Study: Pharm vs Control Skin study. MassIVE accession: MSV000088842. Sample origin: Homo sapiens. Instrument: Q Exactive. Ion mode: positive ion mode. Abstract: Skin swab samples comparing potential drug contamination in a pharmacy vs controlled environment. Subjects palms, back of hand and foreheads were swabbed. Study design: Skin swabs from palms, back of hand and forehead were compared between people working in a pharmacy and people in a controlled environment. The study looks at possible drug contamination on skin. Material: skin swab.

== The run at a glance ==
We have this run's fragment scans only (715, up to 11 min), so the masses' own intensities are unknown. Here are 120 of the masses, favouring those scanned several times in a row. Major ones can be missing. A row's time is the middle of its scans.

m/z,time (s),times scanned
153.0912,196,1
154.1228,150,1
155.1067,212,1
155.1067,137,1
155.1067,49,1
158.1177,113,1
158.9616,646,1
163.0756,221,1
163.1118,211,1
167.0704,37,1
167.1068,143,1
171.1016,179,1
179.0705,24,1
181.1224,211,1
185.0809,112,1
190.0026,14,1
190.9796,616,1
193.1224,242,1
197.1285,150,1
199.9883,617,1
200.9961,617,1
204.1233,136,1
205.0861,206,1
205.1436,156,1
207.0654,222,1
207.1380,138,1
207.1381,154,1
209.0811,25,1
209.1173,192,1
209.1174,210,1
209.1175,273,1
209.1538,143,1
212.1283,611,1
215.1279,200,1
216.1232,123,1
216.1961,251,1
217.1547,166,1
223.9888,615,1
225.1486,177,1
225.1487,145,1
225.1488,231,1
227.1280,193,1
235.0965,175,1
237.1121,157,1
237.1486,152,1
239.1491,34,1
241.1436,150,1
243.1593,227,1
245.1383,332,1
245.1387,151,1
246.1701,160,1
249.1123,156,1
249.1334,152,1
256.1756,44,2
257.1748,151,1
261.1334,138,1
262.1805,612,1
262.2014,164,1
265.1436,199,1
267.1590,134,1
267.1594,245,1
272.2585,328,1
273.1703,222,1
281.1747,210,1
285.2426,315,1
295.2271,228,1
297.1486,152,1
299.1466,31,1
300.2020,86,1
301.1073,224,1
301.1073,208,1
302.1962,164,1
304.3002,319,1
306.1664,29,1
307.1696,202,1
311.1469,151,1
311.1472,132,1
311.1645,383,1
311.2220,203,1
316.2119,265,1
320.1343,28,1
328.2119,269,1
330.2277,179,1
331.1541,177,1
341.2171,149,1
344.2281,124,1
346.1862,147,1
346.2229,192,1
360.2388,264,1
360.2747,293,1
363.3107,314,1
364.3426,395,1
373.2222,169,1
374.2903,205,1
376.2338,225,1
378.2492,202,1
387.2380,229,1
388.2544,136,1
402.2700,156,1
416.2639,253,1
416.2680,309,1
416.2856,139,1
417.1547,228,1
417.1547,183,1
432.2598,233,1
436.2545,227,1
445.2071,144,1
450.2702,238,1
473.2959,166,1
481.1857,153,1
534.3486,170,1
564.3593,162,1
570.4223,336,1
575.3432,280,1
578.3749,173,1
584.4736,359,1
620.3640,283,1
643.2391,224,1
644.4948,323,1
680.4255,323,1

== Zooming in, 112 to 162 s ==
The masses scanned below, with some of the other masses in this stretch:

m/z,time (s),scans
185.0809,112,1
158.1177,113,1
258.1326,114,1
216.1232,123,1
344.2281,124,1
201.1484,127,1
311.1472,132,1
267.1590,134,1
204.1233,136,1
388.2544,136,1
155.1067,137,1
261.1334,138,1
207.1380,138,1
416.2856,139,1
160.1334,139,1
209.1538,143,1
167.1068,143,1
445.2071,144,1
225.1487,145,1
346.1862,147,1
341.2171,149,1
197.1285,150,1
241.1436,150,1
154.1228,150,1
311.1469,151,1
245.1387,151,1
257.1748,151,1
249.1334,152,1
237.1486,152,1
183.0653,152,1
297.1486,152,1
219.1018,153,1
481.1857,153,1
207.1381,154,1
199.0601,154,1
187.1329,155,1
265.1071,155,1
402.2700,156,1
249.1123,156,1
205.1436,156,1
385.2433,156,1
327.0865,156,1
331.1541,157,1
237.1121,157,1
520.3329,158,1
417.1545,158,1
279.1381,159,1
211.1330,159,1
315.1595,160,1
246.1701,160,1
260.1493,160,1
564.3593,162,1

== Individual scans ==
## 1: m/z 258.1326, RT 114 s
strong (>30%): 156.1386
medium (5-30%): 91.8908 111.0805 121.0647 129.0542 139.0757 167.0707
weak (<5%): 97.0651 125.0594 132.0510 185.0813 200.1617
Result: By mass alone: 167.0707 C9H11O3+, 156.1386 C9H18NO+, 139.0757 C8H11O2+, 121.0647 C8H9O+, 111.0805 C7H11O+.

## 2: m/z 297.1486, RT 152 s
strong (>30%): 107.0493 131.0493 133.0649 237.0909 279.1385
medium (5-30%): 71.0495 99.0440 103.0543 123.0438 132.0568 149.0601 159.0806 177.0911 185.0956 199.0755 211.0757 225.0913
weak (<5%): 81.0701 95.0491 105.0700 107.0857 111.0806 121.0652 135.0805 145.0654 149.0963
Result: The ion is C19H21O3+.
Assigned peaks:
- 71.0495 = C4H7O+
- 81.0701 = C6H9+
- 95.0491 = C6H7O+
- 99.0440 = C5H7O2+
- 103.0543 = C8H7+
- 105.0700 = C8H9+
- 107.0493 = C7H7O+
- 107.0857 = C8H11+
- 111.0806 = C7H11O+
- 121.0652 = C8H9O+
- 123.0438 = C7H7O2+
- 131.0493 = C9H7O+
- 132.0568 = C9H8O+•
- 133.0649 = C9H9O+
- 135.0805 = C9H11O+
- 145.0654 = C10H9O+
- 149.0601 = C9H9O2+
- 149.0963 = C10H13O+
- 159.0806 = C11H11O+
- 177.0911 = C11H13O2+
- 185.0956 = C13H13O+
- 199.0755 = C13H11O2+
- 211.0757 = C14H11O2+
- 225.0913 = C15H13O2+
- 237.0909 = C16H13O2+
- 279.1385 = C19H19O2+

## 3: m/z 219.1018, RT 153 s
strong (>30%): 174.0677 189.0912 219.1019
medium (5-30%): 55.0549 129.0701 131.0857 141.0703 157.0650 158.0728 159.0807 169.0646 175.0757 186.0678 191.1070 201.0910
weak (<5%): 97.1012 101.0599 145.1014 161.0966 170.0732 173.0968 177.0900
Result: The ion is C13H15O3+.
Assigned peaks:
- 55.0549 = C4H7+
- 101.0599 = C5H9O2+
- 129.0701 = C10H9+
- 131.0857 = C10H11+
- 141.0703 = C11H9+
- 145.1014 = C11H13+
- 157.0650 = C11H9O+
- 159.0807 = C11H11O+
- 161.0966 = C11H13O+
- 169.0646 = C12H9O+
- 173.0968 = C12H13O+
- 174.0677 = C11H10O2+•
- 175.0757 = C11H11O2+
- 186.0678 = C12H10O2+•
- 189.0912 = C12H13O2+
- 191.1070 = C12H15O2+
- 201.0910 = C13H13O2+
- 219.1019 = C13H15O3+ precursor

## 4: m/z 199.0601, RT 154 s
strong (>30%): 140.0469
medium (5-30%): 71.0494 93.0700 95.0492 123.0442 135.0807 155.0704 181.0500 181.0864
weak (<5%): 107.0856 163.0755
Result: Formula C9H10O5, ion [M+H]+. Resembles Syringic acid (COc1cc(C(=O)O)cc(OC)c1O) but not peak for peak; possibly an isomer. (Benzenoids / Benzene and substituted derivatives).
Assigned peaks:
- 95.0492 = C6H7O+
- 123.0442 = C7H7O2+
- 140.0469 = C7H8O3+•
- 155.0704 = C8H11O3+
- 181.0500 = C9H9O4+

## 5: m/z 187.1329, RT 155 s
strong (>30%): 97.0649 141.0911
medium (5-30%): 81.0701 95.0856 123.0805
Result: The ion is C10H19O3+.
Assigned peaks:
- 81.0701 = C6H9+
- 95.0856 = C7H11+
- 97.0649 = C6H9O+
- 123.0805 = C8H11O+
- 141.0911 = C8H13O2+

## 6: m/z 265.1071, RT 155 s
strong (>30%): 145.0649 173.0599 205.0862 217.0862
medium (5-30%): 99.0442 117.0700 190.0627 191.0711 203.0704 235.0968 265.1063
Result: The ion is C14H17O5+.
Assigned peaks:
- 99.0442 = C5H7O2+
- 117.0700 = C9H9+
- 145.0649 = C10H9O+
- 173.0599 = C11H9O2+
- 190.0627 = C11H10O3+•
- 191.0711 = C11H11O3+
- 203.0704 = C12H11O3+
- 205.0862 = C12H13O3+
- 217.0862 = C13H13O3+
- 235.0968 = C13H15O4+
- 265.1063 = C14H17O5+ precursor

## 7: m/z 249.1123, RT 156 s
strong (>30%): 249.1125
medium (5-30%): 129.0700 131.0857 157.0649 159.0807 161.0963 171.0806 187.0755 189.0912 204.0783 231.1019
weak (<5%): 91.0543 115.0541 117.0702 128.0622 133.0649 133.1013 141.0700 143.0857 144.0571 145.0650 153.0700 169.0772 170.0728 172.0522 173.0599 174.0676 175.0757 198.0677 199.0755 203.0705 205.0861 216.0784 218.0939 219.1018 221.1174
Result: The ion is C14H17O4+.
Assigned peaks:
- 91.0543 = C7H7+
- 115.0541 = C9H7+
- 117.0702 = C9H9+
- 128.0622 = C10H8+•
- 129.0700 = C10H9+
- 131.0857 = C10H11+
- 133.0649 = C9H9O+
- 133.1013 = C10H13+
- 141.0700 = C11H9+
- 143.0857 = C11H11+
- 145.0650 = C10H9O+
- 153.0700 = C12H9+
- 157.0649 = C11H9O+
- 159.0807 = C11H11O+
- 161.0963 = C11H13O+
- 170.0728 = C12H10O+•
- 171.0806 = C12H11O+
- 173.0599 = C11H9O2+
- 175.0757 = C11H11O2+
- 187.0755 = C12H11O2+
- 189.0912 = C12H13O2+
- 199.0755 = C13H11O2+
- 203.0705 = C12H11O3+
- 204.0783 = C12H12O3+•
- 205.0861 = C12H13O3+
- 216.0784 = C13H12O3+•
- 219.1018 = C13H15O3+
- 221.1174 = C13H17O3+
- 231.1019 = C14H15O3+
- 249.1125 = C14H17O4+ precursor

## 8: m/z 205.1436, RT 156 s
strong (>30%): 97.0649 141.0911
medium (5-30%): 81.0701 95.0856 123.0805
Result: Likely formula C10H20O4 ([M+H]+, ion C10H21O4+).
Assigned peaks:
- 81.0701 = C6H9+
- 95.0856 = C7H11+
- 97.0649 = C6H9O+
- 123.0805 = C8H11O+
- 141.0911 = C8H13O2+

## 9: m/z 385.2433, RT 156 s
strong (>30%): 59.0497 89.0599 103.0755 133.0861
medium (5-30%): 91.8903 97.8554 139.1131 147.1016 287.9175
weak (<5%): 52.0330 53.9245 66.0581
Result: [M+H]+ of C17H36O9, probably COCCOCCOCCOCCOCCOCCOCCOCCO. Likely class: Organooxygen compounds.
Candidates for C17H36O9 [M+H]+, with the chance of each:
- COCCOCCOCCOCCOCCOCCOCCOCCO 70%
- something else 30%
Assigned peaks:
- 59.0497 = C3H7O+
- 89.0599 = C4H9O2+
- 103.0755 = C5H11O2+ (*CCOCCOC)
- 133.0861 = C6H13O3+
- 147.1016 = C7H15O3+ (*CCOCCOCCOC)

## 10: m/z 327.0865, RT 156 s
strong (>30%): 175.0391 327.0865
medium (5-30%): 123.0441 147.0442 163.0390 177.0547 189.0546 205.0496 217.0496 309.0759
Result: The ion is C18H15O6+. Likely class: Flavonoids.
Assigned peaks:
- 123.0441 = C7H7O2+
- 147.0442 = C9H7O2+
- 163.0390 = C9H7O3+
- 175.0391 = C10H7O3+
- 177.0547 = C10H9O3+
- 189.0546 = C11H9O3+
- 205.0496 = C11H9O4+
- 217.0496 = C12H9O4+
- 309.0759 = C18H13O5+
- 327.0865 = C18H15O6+ precursor

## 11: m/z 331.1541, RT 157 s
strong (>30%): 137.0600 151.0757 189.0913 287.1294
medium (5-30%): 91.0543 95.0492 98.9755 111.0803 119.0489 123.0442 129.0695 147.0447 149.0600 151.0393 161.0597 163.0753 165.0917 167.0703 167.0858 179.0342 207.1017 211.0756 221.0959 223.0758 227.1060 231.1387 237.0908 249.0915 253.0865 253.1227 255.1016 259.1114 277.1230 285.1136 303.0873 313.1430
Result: The ion is C19H23O5+.
Assigned peaks:
- 91.0543 = C7H7+
- 95.0492 = C6H7O+
- 111.0803 = C7H11O+
- 119.0489 = C8H7O+
- 123.0442 = C7H7O2+
- 129.0695 = C10H9+
- 137.0600 = C8H9O2+
- 147.0447 = C9H7O2+
- 149.0600 = C9H9O2+
- 151.0393 = C8H7O3+
- 151.0757 = C9H11O2+
- 161.0597 = C10H9O2+
- 163.0753 = C10H11O2+
- 165.0917 = C10H13O2+
- 167.0703 = C9H11O3+
- 167.0858 = C13H11+
- 179.0342 = C9H7O4+
- 189.0913 = C12H13O2+
- 207.1017 = C12H15O3+
- 211.0756 = C14H11O2+
- 221.0959 = C16H13O+
- 227.1060 = C15H15O2+
- 231.1387 = C15H19O2+
- 237.0908 = C16H13O2+
- 249.0915 = C17H13O2+
- 253.0865 = C16H13O3+
- 253.1227 = C17H17O2+
- 255.1016 = C16H15O3+
- 259.1114 = C19H15O+
- 277.1230 = C19H17O2+
- 313.1430 = C19H21O4+

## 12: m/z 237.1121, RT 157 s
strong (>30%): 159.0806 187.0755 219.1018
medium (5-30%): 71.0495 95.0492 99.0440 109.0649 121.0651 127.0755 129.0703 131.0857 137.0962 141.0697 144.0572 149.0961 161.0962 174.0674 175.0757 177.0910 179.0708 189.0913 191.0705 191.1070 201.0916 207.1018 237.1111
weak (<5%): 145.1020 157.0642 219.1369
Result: Likely formula C13H16O4 ([M+H]+, ion C13H17O4+).
Candidates for C13H16O4 [M+H]+, with the chance of each:
- COc1cc(C2OCC3COCC32)ccc1O 32%
- COc1cc(C23COCC2COC3)ccc1O 11%
- something else 57%
Assigned peaks:
- 71.0495 = C4H7O+
- 95.0492 = C6H7O+
- 99.0440 = C5H7O2+
- 109.0649 = C7H9O+
- 121.0651 = C8H9O+
- 127.0755 = C7H11O2+
- 129.0703 = C10H9+
- 131.0857 = C10H11+
- 137.0962 = C9H13O+
- 141.0697 = C11H9+
- 145.1020 = C11H13+
- 149.0961 = C10H13O+
- 157.0642 = C11H9O+
- 159.0806 = C11H11O+
- 161.0962 = C11H13O+
- 175.0757 = C11H11O2+
- 177.0910 = C11H13O2+
- 179.0708 = C10H11O3+
- 187.0755 = C12H11O2+
- 189.0913 = C12H13O2+
- 191.0705 = C11H11O3+
- 191.1070 = C12H15O2+
- 201.0916 = C13H13O2+
- 207.1018 = C12H15O3+
- 219.1018 = C13H15O3+
- 237.1111 = C13H17O4+ precursor

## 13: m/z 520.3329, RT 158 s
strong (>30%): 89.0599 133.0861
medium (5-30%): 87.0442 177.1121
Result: [M+NH4]+ of C22H46O12: undecaethylene glycol, OCCOCCOCCOCCOCCOCCOCCOCCOCCOCCOCCO. Likely class: Organooxygen compounds.
Candidates for C22H46O12 [M+NH4]+, with the chance of each:
- undecaethylene glycol, OCCOCCOCCOCCOCCOCCOCCOCCOCCOCCOCCO 96%
- something else 4%
Assigned peaks:
- 87.0442 = C4H7O2+
- 89.0599 = C4H9O2+ (*CCOCCO)
- 133.0861 = C6H13O3+ (*CCOCCOCCO)
- 177.1121 = C8H17O4+ (*CCOCCOCCOCCO)

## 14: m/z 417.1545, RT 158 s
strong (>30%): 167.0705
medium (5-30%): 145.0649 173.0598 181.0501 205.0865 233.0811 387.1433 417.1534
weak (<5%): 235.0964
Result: The ion is C22H25O8+. Likely class: Furanoid lignans.
Assigned peaks:
- 145.0649 = C10H9O+
- 167.0705 = C9H11O3+
- 173.0598 = C11H9O2+
- 181.0501 = C9H9O4+
- 205.0865 = C12H13O3+
- 233.0811 = C13H13O4+
- 235.0964 = C13H15O4+
- 387.1433 = C21H23O7+
- 417.1534 = C22H25O8+ precursor

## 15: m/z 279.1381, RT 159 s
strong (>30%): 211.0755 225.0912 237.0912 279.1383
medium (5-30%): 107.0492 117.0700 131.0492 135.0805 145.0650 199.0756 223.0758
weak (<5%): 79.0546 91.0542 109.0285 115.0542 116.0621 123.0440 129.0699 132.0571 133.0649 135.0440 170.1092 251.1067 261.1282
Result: The ion is C19H19O2+.
Assigned peaks:
- 79.0546 = C6H7+
- 91.0542 = C7H7+
- 107.0492 = C7H7O+
- 109.0285 = C6H5O2+
- 115.0542 = C9H7+
- 117.0700 = C9H9+
- 123.0440 = C7H7O2+
- 129.0699 = C10H9+
- 131.0492 = C9H7O+
- 133.0649 = C9H9O+
- 135.0440 = C8H7O2+
- 135.0805 = C9H11O+
- 145.0650 = C10H9O+
- 199.0756 = C13H11O2+
- 211.0755 = C14H11O2+
- 223.0758 = C15H11O2+
- 225.0912 = C15H13O2+
- 237.0912 = C16H13O2+
- 251.1067 = C17H15O2+
- 261.1282 = C19H17O+
- 279.1383 = C19H19O2+ precursor

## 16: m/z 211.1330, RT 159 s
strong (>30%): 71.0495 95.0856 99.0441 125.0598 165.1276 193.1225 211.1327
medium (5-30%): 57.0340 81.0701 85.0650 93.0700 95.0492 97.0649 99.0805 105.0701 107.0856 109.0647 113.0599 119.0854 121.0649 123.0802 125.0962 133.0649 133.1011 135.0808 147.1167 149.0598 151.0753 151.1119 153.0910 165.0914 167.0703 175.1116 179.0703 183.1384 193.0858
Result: The ion is C12H19O3+.
Assigned peaks:
- 57.0340 = C3H5O+
- 71.0495 = C4H7O+
- 81.0701 = C6H9+
- 85.0650 = C5H9O+
- 93.0700 = C7H9+
- 95.0492 = C6H7O+
- 95.0856 = C7H11+
- 97.0649 = C6H9O+
- 99.0441 = C5H7O2+
- 99.0805 = C6H11O+
- 105.0701 = C8H9+
- 107.0856 = C8H11+
- 109.0647 = C7H9O+
- 113.0599 = C6H9O2+
- 119.0854 = C9H11+
- 121.0649 = C8H9O+
- 123.0802 = C8H11O+
- 125.0598 = C7H9O2+
- 125.0962 = C8H13O+
- 133.0649 = C9H9O+
- 133.1011 = C10H13+
- 135.0808 = C9H11O+
- 147.1167 = C11H15+
- 149.0598 = C9H9O2+
- 151.0753 = C9H11O2+
- 151.1119 = C10H15O+
- 153.0910 = C9H13O2+
- 165.0914 = C10H13O2+
- 165.1276 = C11H17O+
- 167.0703 = C9H11O3+
- 175.1116 = C12H15O+
- 183.1384 = C11H19O2+
- 193.1225 = C12H17O2+
- 211.1327 = C12H19O3+ precursor

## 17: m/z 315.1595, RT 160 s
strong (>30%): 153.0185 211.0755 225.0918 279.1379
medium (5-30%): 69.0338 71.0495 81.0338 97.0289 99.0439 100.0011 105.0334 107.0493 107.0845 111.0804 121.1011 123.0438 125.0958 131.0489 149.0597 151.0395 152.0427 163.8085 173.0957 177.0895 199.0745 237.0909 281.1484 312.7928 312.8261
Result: The ion is C19H23O4+.
Candidates for C19H22O4 [M+H]+, with the chance of each:
- Oc1ccc2cc1Oc1ccc(cc1)CCC(O)CC(O)CC2 17%
- Oc1ccc2cc1-c1cc(ccc1O)CCC(O)CC(O)CC2 5%
- Oc1ccc2cc1Oc1ccc(cc1)C(O)CC(O)CCCC2 4%
- something else 74%
Assigned peaks:
- 69.0338 = C4H5O+
- 71.0495 = C4H7O+
- 81.0338 = C5H5O+
- 97.0289 = C5H5O2+
- 99.0439 = C5H7O2+
- 105.0334 = C7H5O+
- 107.0493 = C7H7O+
- 111.0804 = C7H11O+
- 121.1011 = C9H13+
- 123.0438 = C7H7O2+
- 125.0958 = C8H13O+
- 131.0489 = C9H7O+
- 149.0597 = C9H9O2+
- 151.0395 = C8H7O3+
- 153.0185 = C7H5O4+
- 173.0957 = C12H13O+
- 211.0755 = C14H11O2+
- 225.0918 = C15H13O2+
- 237.0909 = C16H13O2+
- 279.1379 = C19H19O2+

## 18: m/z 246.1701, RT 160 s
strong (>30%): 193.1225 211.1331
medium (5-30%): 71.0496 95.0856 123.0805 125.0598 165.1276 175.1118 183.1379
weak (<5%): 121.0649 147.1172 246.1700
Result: The ion is C12H24NO4+.
Assigned peaks:
- 71.0496 = C4H7O+
- 95.0856 = C7H11+
- 121.0649 = C8H9O+
- 123.0805 = C8H11O+
- 125.0598 = C7H9O2+
- 147.1172 = C11H15+
- 165.1276 = C11H17O+
- 175.1118 = C12H15O+
- 183.1379 = C11H19O2+
- 193.1225 = C12H17O2+
- 211.1331 = C12H19O3+
- 246.1700 = C12H24NO4+ precursor

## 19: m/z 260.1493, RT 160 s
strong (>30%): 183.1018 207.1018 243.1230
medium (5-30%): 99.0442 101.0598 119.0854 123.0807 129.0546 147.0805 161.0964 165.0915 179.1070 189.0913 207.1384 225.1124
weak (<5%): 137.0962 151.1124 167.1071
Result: Likely formula C12H18O5 ([M+NH4]+, ion C12H22NO5+).
Candidates for C12H18O5 [M+NH4]+, with the chance of each:
- O=C(O)CC1CCC2OC3CC2(CCC3O)O1 9%
- 8-hydroxy-2,7-dimethyldeca-2,4-dienedioic acid, CC(=CC=CCC(C)C(O)CC(=O)O)C(=O)O 4%
- something else 87%
Assigned peaks:
- 99.0442 = C5H7O2+
- 101.0598 = C5H9O2+
- 119.0854 = C9H11+
- 123.0807 = C8H11O+
- 129.0546 = C6H9O3+
- 137.0962 = C9H13O+
- 147.0805 = C10H11O+
- 151.1124 = C10H15O+
- 161.0964 = C11H13O+
- 165.0915 = C10H13O2+
- 167.1071 = C10H15O2+
- 179.1070 = C11H15O2+
- 183.1018 = C10H15O3+
- 189.0913 = C12H13O2+
- 207.1018 = C12H15O3+
- 225.1124 = C12H17O4+
- 243.1230 = C12H19O5+

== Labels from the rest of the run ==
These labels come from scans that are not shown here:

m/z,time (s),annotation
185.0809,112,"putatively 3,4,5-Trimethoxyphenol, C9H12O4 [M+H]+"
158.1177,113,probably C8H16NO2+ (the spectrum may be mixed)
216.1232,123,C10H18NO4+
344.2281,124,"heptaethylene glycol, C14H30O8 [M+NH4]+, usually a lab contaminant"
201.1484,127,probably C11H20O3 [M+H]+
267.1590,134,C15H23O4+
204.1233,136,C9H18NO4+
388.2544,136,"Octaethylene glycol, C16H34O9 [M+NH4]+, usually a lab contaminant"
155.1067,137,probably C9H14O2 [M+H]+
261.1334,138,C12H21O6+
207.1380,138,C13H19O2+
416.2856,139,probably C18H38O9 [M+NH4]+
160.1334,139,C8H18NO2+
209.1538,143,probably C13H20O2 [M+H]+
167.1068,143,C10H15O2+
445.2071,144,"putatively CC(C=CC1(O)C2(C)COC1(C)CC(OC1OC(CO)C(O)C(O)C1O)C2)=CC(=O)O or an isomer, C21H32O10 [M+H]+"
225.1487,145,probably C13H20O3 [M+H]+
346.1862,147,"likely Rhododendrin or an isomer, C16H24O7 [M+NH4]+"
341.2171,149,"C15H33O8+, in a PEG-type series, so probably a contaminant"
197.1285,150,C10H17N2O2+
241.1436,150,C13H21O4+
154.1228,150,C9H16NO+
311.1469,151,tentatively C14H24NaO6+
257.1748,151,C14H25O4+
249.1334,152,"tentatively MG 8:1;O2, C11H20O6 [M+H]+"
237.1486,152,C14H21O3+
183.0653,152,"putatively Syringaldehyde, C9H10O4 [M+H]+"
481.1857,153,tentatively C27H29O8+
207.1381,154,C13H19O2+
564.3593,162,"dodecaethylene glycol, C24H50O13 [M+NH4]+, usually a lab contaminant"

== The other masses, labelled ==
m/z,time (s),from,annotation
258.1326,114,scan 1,unlabelled
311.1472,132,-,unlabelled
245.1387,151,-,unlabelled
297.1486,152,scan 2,C19H21O3+
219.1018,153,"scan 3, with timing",probably [M+H-H2O]+ of the molecule that gives 237.1121 (C13H16O4)
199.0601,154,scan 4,"tentatively Syringic acid or an isomer, C9H10O5 [M+H]+"
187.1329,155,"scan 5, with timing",probably [M+H-H2O]+ of the molecule that gives 205.1436 (C10H20O4)
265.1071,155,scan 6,C14H17O5+
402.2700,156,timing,"probably [M+NH4]+ of the molecule that gives 385.2433 (likely COCCOCCOCCOCCOCCOCCOCCOCCO), usually a lab contaminant"
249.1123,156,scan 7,C14H17O4+
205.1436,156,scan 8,probably C10H20O4 [M+H]+
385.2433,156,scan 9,"likely COCCOCCOCCOCCOCCOCCOCCOCCO, C17H36O9 [M+H]+, usually a lab contaminant"
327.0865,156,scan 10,C18H15O6+
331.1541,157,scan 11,C19H23O5+
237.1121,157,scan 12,probably C13H16O4 [M+H]+
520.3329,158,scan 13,"undecaethylene glycol, C22H46O12 [M+NH4]+, usually a lab contaminant"
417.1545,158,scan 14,C22H25O8+
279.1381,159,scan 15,C19H19O2+
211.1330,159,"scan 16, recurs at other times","C12H19O3+ (perhaps background, or a peak's tail)"
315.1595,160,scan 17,C19H23O4+
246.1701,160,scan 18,C12H24NO4+
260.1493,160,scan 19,probably C12H18O5 [M+NH4]+

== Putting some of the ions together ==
- At 156 s, 2 masses probably come from one molecule, C10H20O4: 205.1436 [M+H]+ and 187.1329 [M+H-H2O]+.
- At 156 s, 2 masses probably come from one molecule, likely COCCOCCOCCOCCOCCOCCOCCOCCO (C17H36O9), usually a lab contaminant: 385.2433 [M+H]+ and 402.2700 [M+NH4]+.
- At 157 s, 2 masses probably come from one molecule, C13H16O4: 237.1121 [M+H]+ and 219.1018 [M+H-H2O]+.